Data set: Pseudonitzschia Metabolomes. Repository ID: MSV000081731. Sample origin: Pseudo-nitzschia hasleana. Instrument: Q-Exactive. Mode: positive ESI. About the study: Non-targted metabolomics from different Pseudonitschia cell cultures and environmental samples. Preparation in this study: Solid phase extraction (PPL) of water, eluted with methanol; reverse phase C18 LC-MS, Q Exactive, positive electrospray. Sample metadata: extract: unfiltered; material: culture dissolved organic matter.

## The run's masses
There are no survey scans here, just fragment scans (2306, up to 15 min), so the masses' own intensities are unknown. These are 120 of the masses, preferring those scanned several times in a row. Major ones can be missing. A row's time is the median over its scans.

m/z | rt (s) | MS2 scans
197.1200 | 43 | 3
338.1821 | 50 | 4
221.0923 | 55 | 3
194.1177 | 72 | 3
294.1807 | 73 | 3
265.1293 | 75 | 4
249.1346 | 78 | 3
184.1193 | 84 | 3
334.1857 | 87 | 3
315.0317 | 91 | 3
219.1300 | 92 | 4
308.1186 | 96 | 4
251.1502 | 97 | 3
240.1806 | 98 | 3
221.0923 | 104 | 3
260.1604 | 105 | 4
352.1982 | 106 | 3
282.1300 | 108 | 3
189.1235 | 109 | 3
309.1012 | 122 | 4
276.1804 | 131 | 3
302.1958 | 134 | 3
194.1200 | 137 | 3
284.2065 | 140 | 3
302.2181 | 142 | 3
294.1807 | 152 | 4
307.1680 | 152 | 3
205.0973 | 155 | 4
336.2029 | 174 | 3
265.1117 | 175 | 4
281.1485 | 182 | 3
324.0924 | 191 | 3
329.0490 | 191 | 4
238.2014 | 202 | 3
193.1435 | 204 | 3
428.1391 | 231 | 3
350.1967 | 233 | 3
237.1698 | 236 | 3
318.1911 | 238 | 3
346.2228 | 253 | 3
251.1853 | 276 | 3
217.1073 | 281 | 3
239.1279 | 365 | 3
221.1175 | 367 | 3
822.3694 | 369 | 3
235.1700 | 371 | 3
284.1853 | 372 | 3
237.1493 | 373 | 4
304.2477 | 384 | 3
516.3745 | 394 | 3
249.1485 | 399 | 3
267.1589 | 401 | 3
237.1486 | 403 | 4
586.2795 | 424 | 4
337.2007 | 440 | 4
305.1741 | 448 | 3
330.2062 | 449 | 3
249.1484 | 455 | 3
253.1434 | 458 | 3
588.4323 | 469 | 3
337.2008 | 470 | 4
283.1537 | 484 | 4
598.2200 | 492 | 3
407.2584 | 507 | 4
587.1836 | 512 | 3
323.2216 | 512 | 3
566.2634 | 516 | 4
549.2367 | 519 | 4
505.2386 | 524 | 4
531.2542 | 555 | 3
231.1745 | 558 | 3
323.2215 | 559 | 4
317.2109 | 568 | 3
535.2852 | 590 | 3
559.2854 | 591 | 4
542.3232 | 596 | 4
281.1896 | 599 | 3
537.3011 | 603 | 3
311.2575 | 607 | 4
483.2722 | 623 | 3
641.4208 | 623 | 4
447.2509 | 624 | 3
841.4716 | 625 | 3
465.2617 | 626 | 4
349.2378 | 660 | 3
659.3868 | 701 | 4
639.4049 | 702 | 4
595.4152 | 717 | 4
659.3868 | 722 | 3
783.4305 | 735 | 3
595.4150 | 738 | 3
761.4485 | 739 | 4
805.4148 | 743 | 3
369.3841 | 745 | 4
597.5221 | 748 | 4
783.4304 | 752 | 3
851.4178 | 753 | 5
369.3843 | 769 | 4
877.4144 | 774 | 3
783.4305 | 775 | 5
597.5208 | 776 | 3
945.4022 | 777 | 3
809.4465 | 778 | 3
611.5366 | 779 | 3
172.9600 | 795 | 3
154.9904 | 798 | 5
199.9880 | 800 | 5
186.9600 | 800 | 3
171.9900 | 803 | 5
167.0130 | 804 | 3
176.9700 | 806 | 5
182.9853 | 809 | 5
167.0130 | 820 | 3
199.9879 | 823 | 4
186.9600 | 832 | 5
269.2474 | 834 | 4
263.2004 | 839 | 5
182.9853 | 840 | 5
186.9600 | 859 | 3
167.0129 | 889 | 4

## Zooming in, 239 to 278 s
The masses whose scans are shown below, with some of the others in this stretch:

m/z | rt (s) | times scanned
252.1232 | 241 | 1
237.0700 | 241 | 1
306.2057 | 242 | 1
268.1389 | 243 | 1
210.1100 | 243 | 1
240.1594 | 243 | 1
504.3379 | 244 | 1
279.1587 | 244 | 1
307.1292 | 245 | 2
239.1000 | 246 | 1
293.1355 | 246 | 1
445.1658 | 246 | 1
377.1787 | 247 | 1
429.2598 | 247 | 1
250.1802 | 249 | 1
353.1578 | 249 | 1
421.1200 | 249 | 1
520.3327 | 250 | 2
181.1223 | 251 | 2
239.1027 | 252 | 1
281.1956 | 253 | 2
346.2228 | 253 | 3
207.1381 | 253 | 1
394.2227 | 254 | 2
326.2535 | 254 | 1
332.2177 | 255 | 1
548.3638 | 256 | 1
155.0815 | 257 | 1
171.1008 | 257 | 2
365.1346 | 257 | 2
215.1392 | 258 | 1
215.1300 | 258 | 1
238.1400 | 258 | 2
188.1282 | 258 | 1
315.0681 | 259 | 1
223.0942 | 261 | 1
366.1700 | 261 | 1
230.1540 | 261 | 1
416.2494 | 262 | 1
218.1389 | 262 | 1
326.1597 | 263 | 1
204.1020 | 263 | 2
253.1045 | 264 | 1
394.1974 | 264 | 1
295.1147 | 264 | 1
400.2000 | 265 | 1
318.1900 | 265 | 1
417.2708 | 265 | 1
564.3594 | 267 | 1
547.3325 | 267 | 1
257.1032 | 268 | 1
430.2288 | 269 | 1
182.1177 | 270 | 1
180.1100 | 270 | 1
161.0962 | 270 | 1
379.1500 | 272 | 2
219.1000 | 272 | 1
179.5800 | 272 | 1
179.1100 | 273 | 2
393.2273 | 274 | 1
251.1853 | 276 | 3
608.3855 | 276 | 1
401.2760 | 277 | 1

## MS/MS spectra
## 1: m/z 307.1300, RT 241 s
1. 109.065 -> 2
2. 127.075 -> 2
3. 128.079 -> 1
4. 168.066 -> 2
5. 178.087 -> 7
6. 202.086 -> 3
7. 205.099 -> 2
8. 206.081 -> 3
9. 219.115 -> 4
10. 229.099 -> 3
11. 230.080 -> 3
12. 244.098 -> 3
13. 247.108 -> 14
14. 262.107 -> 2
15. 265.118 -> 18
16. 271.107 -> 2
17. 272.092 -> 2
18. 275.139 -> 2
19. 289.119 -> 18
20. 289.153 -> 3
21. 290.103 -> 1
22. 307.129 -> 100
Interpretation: Likely formula C15H18N2O5 ([M+H]+, ion C15H19N2O5+).
Peak assignments:
- 109.065 C7H9O+
- 127.075 C7H11O2+
- 168.066 C8H10NO3+
- 178.087 C10H12NO2+
- 202.086 C12H12NO2+
- 206.081 C11H12NO3+
- 244.098 C14H14NO3+ (loss of CH5NO2)
- 247.108 C13H15N2O3+ (loss of C2H4O2)
- 262.107 C14H16NO4+ (loss of CH3NO)
- 265.118 C13H17N2O4+ (loss of C2H2O)
- 271.107 C15H15N2O3+ (loss of 2 H2O)
- 272.092 C15H14NO4+ (loss of H2O + NH3)
- 289.119 C15H17N2O4+ (loss of H2O)
- 290.103 C15H16NO5+ (loss of NH3)
- 307.129 precursor

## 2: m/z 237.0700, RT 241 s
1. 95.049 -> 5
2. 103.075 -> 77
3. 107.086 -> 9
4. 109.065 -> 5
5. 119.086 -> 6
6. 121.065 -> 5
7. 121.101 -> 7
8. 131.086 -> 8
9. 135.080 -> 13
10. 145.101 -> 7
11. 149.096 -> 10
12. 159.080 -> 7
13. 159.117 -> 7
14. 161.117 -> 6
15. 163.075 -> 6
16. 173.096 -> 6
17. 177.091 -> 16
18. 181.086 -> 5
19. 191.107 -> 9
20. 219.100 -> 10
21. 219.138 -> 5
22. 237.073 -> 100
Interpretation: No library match. Candidate ion formulas, none certain: C11H13N2O2S+ 0.15. Small ions: 149.096 C10H13O+, 145.101 C11H13+, 135.080 C9H11O+, 131.086 C10H11+, 121.101 C9H13+, 121.065 C8H9O+, 119.086 C9H11+, 109.065 C7H9O+, 107.086 C8H11+, 95.049 C6H7O+.

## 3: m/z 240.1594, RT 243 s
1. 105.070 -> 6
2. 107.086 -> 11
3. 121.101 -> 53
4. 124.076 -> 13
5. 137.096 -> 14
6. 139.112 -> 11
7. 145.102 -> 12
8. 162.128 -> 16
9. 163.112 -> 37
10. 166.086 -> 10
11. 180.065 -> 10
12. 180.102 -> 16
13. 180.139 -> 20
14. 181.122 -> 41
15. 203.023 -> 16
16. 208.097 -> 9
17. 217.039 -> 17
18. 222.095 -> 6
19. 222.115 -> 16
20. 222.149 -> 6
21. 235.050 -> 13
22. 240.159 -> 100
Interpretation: Ion formula C13H22NO3+; adduct and structure open.
Peak assignments:
- 105.070 C8H9+
- 107.086 C8H11+
- 121.101 C9H13+
- 124.076 C7H10NO+
- 137.096 C9H13O+
- 139.112 C9H15O+
- 145.102 C11H13+
- 162.128 C11H16N+ (loss of C2H6O3)
- 163.112 C11H15O+ (loss of C2H7NO2)
- 166.086 C9H12NO2+ (loss of C4H10O)
- 180.102 C10H14NO2+ (loss of C3H8O)
- 180.139 C11H18NO+ (loss of C2H4O2)
- 181.122 C11H17O2+ (loss of C2H5NO)
- 222.149 C13H20NO2+ (loss of H2O)
- 240.159 precursor

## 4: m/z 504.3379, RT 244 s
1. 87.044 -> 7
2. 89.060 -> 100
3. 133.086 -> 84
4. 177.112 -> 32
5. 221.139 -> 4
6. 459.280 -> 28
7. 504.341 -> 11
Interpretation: Likely formula C22H46O11 ([M+NH4]+, ion C22H50NO11+).
Candidates for C22H46O11 [M+NH4]+, with the chance of each:
- CCOCCOCCOCCOCCOCCOCCOCCOCCOCCOCCO, p=56%
- OCCOCCOCCOCCOCCCCOCCOCCOCCOCCOCCO, p=3%
- other, p=41%
Peak assignments:
- 87.044 C4H7O2+
- 89.060 C4H9O2+
- 133.086 C6H13O3+
- 177.112 C8H17O4+
- 221.139 C10H21O5+
- 459.280 C20H43O11+ (loss of C2H7N)
- 504.341 precursor

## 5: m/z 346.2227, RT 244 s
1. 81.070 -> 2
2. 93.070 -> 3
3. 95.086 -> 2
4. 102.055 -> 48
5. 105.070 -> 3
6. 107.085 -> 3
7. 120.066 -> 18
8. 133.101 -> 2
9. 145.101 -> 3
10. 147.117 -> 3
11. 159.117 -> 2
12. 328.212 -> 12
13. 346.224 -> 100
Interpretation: Likely formula C17H31NO6 ([M+H]+, ion C17H32NO6+).
Peak assignments:
- 81.070 C6H9+
- 93.070 C7H9+
- 95.086 C7H11+
- 102.055 C4H8NO2+
- 105.070 C8H9+
- 107.085 C8H11+
- 120.066 C4H10NO3+
- 133.101 C10H13+
- 145.101 C11H13+
- 147.117 C11H15+
- 159.117 C12H15+
- 328.212 C17H30NO5+ (loss of H2O)
- 346.224 precursor

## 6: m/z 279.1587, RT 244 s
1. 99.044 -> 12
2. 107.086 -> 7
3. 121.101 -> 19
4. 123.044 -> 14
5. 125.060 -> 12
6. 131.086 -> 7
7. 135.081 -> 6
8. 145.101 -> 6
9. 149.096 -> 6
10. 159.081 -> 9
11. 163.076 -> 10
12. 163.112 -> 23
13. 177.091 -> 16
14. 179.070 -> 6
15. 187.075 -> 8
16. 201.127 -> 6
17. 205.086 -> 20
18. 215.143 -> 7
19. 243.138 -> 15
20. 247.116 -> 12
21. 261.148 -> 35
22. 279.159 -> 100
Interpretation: Ion formula C16H23O4+; adduct and structure open.
Peak assignments:
- 99.044 C5H7O2+
- 107.086 C8H11+
- 121.101 C9H13+
- 123.044 C7H7O2+
- 125.060 C7H9O2+
- 131.086 C10H11+
- 135.081 C9H11O+
- 145.101 C11H13+
- 149.096 C10H13O+
- 159.081 C11H11O+
- 163.076 C10H11O2+
- 163.112 C11H15O+
- 177.091 C11H13O2+
- 179.070 C10H11O3+
- 201.127 C14H17O+ (loss of C2H6O3)
- 205.086 C12H13O3+ (loss of C4H10O)
- 215.143 C15H19O+ (loss of CH2O2 + H2O)
- 243.138 C16H19O2+ (loss of 2 H2O)
- 261.148 C16H21O3+ (loss of H2O)
- 279.159 precursor

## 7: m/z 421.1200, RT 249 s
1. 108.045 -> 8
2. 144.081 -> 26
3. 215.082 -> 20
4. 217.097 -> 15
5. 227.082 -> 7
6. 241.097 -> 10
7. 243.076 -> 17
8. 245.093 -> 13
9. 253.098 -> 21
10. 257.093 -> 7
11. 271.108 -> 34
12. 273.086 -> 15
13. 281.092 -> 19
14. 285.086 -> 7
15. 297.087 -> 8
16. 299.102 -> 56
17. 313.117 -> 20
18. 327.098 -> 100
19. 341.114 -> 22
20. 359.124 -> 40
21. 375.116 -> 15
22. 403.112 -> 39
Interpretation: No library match. Formula: undetermined. Mass differences fit CH2O2 to 375.116. Small ions: 144.081 C10H10N+, 108.045 C6H6NO+.

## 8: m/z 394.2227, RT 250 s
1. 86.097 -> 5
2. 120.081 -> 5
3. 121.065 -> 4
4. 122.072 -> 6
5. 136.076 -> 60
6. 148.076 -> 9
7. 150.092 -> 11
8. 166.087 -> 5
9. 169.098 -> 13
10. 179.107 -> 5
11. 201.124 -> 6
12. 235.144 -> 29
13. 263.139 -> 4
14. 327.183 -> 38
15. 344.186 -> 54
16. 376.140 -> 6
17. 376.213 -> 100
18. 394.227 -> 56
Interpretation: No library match. Candidate ion formulas, none certain: C22H28N5O2+ 0.41. Mass differences fit H2O to 376.213. Small ions: 150.092 C9H12NO+, 136.076 C8H10NO+, 122.072 C6H8N3+. Often a marker: 136.076 (tyrosine immonium); isomers are possible.

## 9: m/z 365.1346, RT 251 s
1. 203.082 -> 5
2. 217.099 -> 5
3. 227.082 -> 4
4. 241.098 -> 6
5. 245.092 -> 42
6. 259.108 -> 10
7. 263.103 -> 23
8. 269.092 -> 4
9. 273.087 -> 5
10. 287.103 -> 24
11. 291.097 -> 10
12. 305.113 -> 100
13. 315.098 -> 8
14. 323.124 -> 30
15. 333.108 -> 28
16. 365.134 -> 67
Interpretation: Likely formula C17H20N2O7 ([M+H]+, ion C17H21N2O7+).
Peak assignments:
- 203.082 C11H11N2O2+
- 227.082 C13H11N2O2+
- 241.098 C14H13N2O2+
- 245.092 C13H13N2O3+
- 259.108 C14H15N2O3+
- 263.103 C13H15N2O4+
- 269.092 C15H13N2O3+
- 273.087 C14H13N2O4+ (loss of C3H8O3)
- 287.103 C15H15N2O4+ (loss of C2H6O3)
- 291.097 C14H15N2O5+ (loss of C3H6O2)
- 305.113 C15H17N2O5+ (loss of C2H4O2)
- 315.098 C16H15N2O5+
- 323.124 C15H19N2O6+ (loss of C2H2O)
- 333.108 C16H17N2O6+ (loss of CH4O)
- 365.134 precursor

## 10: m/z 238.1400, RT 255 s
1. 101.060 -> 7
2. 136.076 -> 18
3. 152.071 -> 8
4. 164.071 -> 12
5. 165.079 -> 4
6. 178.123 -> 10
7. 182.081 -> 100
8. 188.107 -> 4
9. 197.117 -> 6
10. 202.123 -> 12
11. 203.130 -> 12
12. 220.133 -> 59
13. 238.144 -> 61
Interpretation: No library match. Formula: undetermined. Small ions: 101.060 C5H9O2+.

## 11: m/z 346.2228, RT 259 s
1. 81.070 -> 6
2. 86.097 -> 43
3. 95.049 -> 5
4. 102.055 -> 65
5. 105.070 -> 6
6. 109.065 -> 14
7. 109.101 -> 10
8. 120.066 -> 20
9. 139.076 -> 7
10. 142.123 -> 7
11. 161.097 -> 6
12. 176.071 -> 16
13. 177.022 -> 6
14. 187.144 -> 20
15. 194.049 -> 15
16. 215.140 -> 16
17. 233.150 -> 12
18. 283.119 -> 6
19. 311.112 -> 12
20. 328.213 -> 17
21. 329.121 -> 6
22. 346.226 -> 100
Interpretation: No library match. Candidate ion formulas, none certain: C17H32NO6+ 0.85. Top candidate: [M+H]+ of C17H31NO6. If C17H32NO6+: fragment formulas: 328.213 C17H30NO5+, 176.071 C10H10NO2+, 161.097 C11H13O+, 142.123 C8H16NO+, 139.076 C8H11O2+, 120.066 C4H10NO3+, 109.101 C8H13+, 109.065 C7H9O+, 105.070 C8H9+, 102.055 C4H8NO2+, 95.049 C6H7O+, 86.097 C5H12N+, 81.070 C6H9+. Mass differences fit H2O to 328.213.

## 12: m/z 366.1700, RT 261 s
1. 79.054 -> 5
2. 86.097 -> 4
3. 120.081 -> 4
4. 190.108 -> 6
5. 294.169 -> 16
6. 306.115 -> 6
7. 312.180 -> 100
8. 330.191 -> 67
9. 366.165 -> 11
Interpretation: Ion formula C22H24NO4+; adduct and structure open. Another ion of the same compound would help confirm this. Some main peaks are unassigned, so the spectrum may be mixed.

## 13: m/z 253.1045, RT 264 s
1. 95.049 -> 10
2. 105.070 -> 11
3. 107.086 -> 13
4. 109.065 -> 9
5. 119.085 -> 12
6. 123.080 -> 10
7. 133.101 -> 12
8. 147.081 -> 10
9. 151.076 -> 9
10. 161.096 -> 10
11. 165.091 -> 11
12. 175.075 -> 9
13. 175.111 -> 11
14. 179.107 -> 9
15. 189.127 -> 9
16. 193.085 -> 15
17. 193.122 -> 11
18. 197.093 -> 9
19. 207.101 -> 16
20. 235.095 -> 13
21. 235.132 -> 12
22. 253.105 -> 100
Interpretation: Best ion formula, uncertain: C11H18NaO5+. This scan alone may not settle the call.
Peak assignments:
- 95.049 C6H7O+
- 105.070 C8H9+
- 107.086 C8H11+
- 109.065 C7H9O+
- 119.085 C9H11+
- 123.080 C8H11O+
- 133.101 C10H13+
- 147.081 C10H11O+
- 151.076 C9H11O2+
- 161.096 C11H13O+
- 165.091 C10H13O2+
- 175.075 C11H11O2+
- 179.107 C11H15O2+
- 235.095 C11H16NaO4+ (loss of H2O)
- 253.105 precursor

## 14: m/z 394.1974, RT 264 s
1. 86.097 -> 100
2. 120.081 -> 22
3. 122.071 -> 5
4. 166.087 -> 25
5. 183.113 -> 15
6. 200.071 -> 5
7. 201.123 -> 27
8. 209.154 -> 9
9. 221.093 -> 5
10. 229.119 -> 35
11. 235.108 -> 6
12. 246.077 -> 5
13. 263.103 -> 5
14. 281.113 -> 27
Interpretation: Likely formula C19H27N3O6 ([M+H]+, ion C19H28N3O6+).
Peak assignments:
- 86.097 C5H12N+
- 120.081 C8H10N+
- 122.071 C6H8N3+
- 166.087 C9H12NO2+
- 183.113 C9H15N2O2+
- 200.071 C12H10NO2+
- 201.123 C9H17N2O3+
- 209.154 C13H21O2+
- 221.093 C11H13N2O3+
- 229.119 C10H17N2O4+
- 235.108 C12H15N2O3+
- 246.077 C13H12NO4+
- 263.103 C13H15N2O4+
- 281.113 C13H17N2O5+

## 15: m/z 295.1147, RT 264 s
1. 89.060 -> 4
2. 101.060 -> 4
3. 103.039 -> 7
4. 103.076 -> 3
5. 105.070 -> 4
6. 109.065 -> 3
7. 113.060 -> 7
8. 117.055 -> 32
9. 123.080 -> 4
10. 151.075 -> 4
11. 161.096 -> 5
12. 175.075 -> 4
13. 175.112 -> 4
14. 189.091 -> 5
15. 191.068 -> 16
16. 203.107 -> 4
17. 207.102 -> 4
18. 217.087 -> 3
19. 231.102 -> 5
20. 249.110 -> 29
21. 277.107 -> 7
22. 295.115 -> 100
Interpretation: Best ion formula, uncertain: C13H20NaO6+. Another ion of the same compound would help confirm this.
Peak assignments:
- 89.060 C4H9O2+
- 101.060 C5H9O2+
- 103.039 C4H7O3+
- 103.076 C5H11O2+
- 105.070 C8H9+
- 109.065 C7H9O+
- 113.060 C6H9O2+
- 117.055 C5H9O3+
- 123.080 C8H11O+
- 151.075 C9H11O2+
- 161.096 C11H13O+
- 175.075 C11H11O2+
- 175.112 C12H15O+
- 189.091 C12H13O2+
- 191.068 C9H12NaO3+
- 203.107 C13H15O2+
- 207.102 C12H15O3+
- 217.087 C13H13O3+
- 249.110 C12H18NaO4+ (loss of CH2O2)
- 295.115 precursor

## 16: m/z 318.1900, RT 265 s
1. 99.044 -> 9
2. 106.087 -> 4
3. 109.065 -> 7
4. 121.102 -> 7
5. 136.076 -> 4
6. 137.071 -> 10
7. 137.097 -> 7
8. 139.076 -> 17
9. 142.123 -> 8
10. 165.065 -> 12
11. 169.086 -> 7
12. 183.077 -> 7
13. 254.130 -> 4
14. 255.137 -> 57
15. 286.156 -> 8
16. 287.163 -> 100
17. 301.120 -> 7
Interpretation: Best ion formula, uncertain: C15H28NO6+. This scan alone may not settle the call.

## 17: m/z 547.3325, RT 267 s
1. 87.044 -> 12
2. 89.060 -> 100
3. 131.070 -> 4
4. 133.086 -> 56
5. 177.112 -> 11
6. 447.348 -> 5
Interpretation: Likely dodecaethylene glycol, OCCOCCOCCOCCOCCOCCOCCOCCOCCOCCOCCOCCO (C24H50O13, [M+H]+). Class: Organooxygen compounds.
Candidates for C24H50O13 [M+H]+, with the chance of each:
- dodecaethylene glycol, OCCOCCOCCOCCOCCOCCOCCOCCOCCOCCOCCOCCO, p=84%
- other, p=16%
Peak assignments:
- 87.044 C4H7O2+
- 89.060 C4H9O2+
- 131.070 C6H11O3+
- 133.086 C6H13O3+
- 177.112 C8H17O4+

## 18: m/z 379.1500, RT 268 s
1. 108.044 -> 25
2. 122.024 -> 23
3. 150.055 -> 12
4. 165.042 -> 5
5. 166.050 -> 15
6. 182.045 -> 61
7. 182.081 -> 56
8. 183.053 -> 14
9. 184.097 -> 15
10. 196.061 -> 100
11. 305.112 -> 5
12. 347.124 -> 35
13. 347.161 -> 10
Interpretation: Likely formula C18H22N2O7 ([M+H]+, ion C18H23N2O7+).
Peak assignments:
- 108.044 C6H6NO+
- 122.024 C6H4NO2+
- 150.055 C8H8NO2+
- 166.050 C8H8NO3+
- 182.045 C8H8NO4+
- 182.081 C9H12NO3+
- 183.053 C8H9NO4+•
- 184.097 C9H14NO3+
- 196.061 C9H10NO4+
- 305.112 C15H17N2O5+ (loss of C3H6O2)
- 347.124 C17H19N2O6+ (loss of CH4O)

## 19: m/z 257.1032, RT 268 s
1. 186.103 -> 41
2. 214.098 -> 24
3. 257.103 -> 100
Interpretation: Likely Lumiflavin, Cc1cc2nc3c(O)nc(=O)nc-3n(C)c2cc1C (C13H12N4O2, [M+H]+). Class: Pteridines and derivatives.
Candidates for C13H12N4O2 [M+H]+, with the chance of each:
- Lumiflavin, Cc1cc2nc3c(O)nc(=O)nc-3n(C)c2cc1C, p=82%
- other, p=18%
Peak assignments:
- 186.103 C11H12N3+ (loss of C2HNO2)
- 214.098 C12H12N3O+ (loss of HNCO)
- 257.103 precursor

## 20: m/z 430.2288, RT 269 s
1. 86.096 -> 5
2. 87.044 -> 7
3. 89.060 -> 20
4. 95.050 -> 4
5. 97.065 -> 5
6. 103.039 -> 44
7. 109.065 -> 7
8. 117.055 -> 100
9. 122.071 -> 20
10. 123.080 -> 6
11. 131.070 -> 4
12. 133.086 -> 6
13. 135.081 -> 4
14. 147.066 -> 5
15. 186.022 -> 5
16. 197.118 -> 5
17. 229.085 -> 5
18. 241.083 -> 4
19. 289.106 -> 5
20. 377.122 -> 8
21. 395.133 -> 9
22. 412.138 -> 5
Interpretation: [M+NH4]+ of C17H32O11; best candidate, uncertain: COC(=O)COCCOCCOCCOCCOCCOCCOCC(=O)O. Class: Carboxylic acids and derivatives.
Candidates for C17H32O11 [M+NH4]+, with the chance of each:
- COC(=O)COCCOCCOCCOCCOCCOCCOCC(=O)O, p=69%
- other, p=31%
Peak assignments:
- 87.044 C4H7O2+
- 89.060 C4H9O2+
- 95.050 C6H7O+
- 97.065 C6H9O+
- 103.039 C4H7O3+
- 109.065 C7H9O+
- 117.055 C5H9O3+
- 123.080 C8H11O+
- 131.070 C6H11O3+
- 133.086 C6H13O3+
- 135.081 C9H11O+
- 147.066 C6H11O4+
- 197.118 C11H17O3+
- 229.085 C14H13O3+

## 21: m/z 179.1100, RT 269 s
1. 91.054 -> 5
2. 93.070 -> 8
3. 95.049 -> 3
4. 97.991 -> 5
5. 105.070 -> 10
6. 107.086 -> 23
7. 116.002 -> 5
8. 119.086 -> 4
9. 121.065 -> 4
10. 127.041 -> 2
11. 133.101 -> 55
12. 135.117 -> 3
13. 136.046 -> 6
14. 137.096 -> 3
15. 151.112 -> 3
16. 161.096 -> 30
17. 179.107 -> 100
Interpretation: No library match. Formula: undetermined.

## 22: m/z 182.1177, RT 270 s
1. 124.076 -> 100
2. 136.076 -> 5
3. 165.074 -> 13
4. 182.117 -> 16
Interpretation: Likely formula C10H15NO2 ([M+H]+, ion C10H16NO2+).
Peak assignments:
- 124.076 C7H10NO+ (loss of C3H6O)
- 136.076 C8H10NO+ (loss of C2H6O)
- 182.117 precursor

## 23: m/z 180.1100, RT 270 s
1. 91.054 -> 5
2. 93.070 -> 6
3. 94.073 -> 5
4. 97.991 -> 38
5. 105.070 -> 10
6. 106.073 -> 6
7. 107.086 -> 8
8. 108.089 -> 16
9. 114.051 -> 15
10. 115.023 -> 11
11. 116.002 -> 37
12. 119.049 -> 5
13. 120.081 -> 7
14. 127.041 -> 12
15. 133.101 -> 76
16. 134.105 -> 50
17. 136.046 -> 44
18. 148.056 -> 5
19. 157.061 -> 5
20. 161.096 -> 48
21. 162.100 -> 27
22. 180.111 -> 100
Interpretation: Ion formula C11H15O2+; adduct and structure open. The selected precursor is its M+1 isotope peak.

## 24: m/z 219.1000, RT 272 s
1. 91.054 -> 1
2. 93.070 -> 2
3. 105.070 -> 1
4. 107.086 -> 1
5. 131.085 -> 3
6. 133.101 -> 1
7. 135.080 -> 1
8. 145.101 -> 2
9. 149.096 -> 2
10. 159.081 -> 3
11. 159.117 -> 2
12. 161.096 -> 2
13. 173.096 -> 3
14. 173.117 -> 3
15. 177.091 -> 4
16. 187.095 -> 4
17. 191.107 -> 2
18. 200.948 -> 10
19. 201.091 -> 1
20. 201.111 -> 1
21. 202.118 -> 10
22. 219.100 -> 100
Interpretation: Best ion formula, uncertain: C11H16NaO3+. This spectrum alone may not be enough to confirm it.

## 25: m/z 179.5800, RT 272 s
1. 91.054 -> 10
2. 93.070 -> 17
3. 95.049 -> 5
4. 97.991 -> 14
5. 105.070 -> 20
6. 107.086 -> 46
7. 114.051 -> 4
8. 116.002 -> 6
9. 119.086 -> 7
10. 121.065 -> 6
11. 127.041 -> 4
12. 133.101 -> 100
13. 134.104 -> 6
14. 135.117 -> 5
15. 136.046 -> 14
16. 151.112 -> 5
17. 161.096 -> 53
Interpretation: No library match. Formula: undetermined.

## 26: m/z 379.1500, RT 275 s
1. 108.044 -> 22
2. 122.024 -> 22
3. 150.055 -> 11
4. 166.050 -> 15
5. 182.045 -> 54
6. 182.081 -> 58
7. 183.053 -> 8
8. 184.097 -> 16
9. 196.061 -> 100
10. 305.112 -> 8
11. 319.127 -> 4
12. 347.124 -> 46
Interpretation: Likely formula C18H22N2O7 ([M+H]+, ion C18H23N2O7+).
Peak assignments:
- 108.044 C6H6NO+
- 122.024 C6H4NO2+
- 150.055 C8H8NO2+
- 166.050 C8H8NO3+
- 182.045 C8H8NO4+
- 182.081 C9H12NO3+
- 184.097 C9H14NO3+
- 196.061 C9H10NO4+
- 305.112 C15H17N2O5+ (loss of C3H6O2)
- 347.124 C17H19N2O6+ (loss of CH4O)

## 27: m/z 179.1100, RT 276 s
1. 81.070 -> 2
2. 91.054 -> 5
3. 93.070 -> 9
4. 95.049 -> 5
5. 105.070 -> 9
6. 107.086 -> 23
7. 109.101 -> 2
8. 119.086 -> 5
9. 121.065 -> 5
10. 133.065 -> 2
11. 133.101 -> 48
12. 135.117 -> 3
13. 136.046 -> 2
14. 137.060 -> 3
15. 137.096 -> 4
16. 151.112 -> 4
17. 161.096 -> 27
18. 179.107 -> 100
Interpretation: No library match. Formula: undetermined.

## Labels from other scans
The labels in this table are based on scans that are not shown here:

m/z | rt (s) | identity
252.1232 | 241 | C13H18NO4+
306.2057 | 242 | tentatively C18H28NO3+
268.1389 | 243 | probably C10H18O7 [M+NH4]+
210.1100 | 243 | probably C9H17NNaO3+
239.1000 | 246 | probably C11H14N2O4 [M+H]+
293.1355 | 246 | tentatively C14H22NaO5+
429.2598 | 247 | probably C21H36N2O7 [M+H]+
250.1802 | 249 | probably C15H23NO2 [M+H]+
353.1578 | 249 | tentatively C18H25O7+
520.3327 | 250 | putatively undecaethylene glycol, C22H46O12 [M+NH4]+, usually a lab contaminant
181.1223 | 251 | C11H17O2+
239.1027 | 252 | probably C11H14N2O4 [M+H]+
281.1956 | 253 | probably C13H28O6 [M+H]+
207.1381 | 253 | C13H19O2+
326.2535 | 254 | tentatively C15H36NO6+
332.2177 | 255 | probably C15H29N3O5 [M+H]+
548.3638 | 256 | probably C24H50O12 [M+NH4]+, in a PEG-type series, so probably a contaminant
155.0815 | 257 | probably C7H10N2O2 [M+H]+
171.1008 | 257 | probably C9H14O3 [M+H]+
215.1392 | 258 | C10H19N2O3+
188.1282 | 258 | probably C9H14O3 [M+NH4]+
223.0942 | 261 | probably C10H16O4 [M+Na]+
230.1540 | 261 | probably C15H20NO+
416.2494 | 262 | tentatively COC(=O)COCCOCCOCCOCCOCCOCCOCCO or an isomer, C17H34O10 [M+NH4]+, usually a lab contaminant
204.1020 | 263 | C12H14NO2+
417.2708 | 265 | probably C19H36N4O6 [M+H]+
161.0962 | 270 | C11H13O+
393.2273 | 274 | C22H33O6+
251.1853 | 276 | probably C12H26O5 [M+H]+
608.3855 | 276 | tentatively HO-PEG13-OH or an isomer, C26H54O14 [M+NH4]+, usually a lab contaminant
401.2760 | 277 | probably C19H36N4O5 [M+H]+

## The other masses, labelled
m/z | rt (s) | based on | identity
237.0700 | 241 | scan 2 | unknown
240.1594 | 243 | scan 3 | C13H22NO3+
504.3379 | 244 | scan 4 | probably C22H46O11 [M+NH4]+, in a PEG-type series, so probably a contaminant
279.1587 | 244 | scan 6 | C16H23O4+
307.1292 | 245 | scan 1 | probably C15H18N2O5 [M+H]+
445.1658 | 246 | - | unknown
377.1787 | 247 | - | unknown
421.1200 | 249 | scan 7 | unknown
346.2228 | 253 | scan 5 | probably C17H31NO6 [M+H]+
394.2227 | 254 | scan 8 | unknown
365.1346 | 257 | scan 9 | probably C17H20N2O7 [M+H]+
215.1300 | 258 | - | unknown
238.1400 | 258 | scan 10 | unknown
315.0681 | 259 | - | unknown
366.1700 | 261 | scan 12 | probably C22H24NO4+ (the spectrum may be mixed)
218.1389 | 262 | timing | probably [M+NH4]+ of the molecule that gives 223.0942 (C10H16O4)
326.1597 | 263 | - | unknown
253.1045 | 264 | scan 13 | tentatively C11H18NaO5+
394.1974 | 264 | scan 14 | probably C19H27N3O6 [M+H]+
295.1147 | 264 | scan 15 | tentatively C13H20NaO6+
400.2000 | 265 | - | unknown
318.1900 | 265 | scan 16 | tentatively C15H28NO6+
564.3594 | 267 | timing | probably [M+NH4]+ of the molecule that gives 547.3325 (likely dodecaethylene glycol), usually a lab contaminant
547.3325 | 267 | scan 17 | likely dodecaethylene glycol, C24H50O13 [M+H]+, usually a lab contaminant
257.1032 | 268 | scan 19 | likely Lumiflavin, C13H12N4O2 [M+H]+
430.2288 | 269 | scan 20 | tentatively COC(=O)COCCOCCOCCOCCOCCOCCOCC(=O)O, C17H32O11 [M+NH4]+, usually a lab contaminant
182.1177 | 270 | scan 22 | probably C10H15NO2 [M+H]+
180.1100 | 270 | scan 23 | perhaps an isotope peak of C11H15O2+
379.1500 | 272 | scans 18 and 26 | probably C18H22N2O7 [M+H]+
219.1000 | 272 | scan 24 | tentatively C11H16NaO3+
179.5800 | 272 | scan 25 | unknown
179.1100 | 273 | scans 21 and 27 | unknown

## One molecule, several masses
- At 261 s, 2 masses probably come from one molecule, C10H16O4: 223.0942 [M+Na]+ and 218.1389 [M+NH4]+.
- At 267 s, 2 masses probably come from one molecule, likely dodecaethylene glycol (C24H50O13), usually a lab contaminant: 547.3325 [M+H]+ and 564.3594 [M+NH4]+.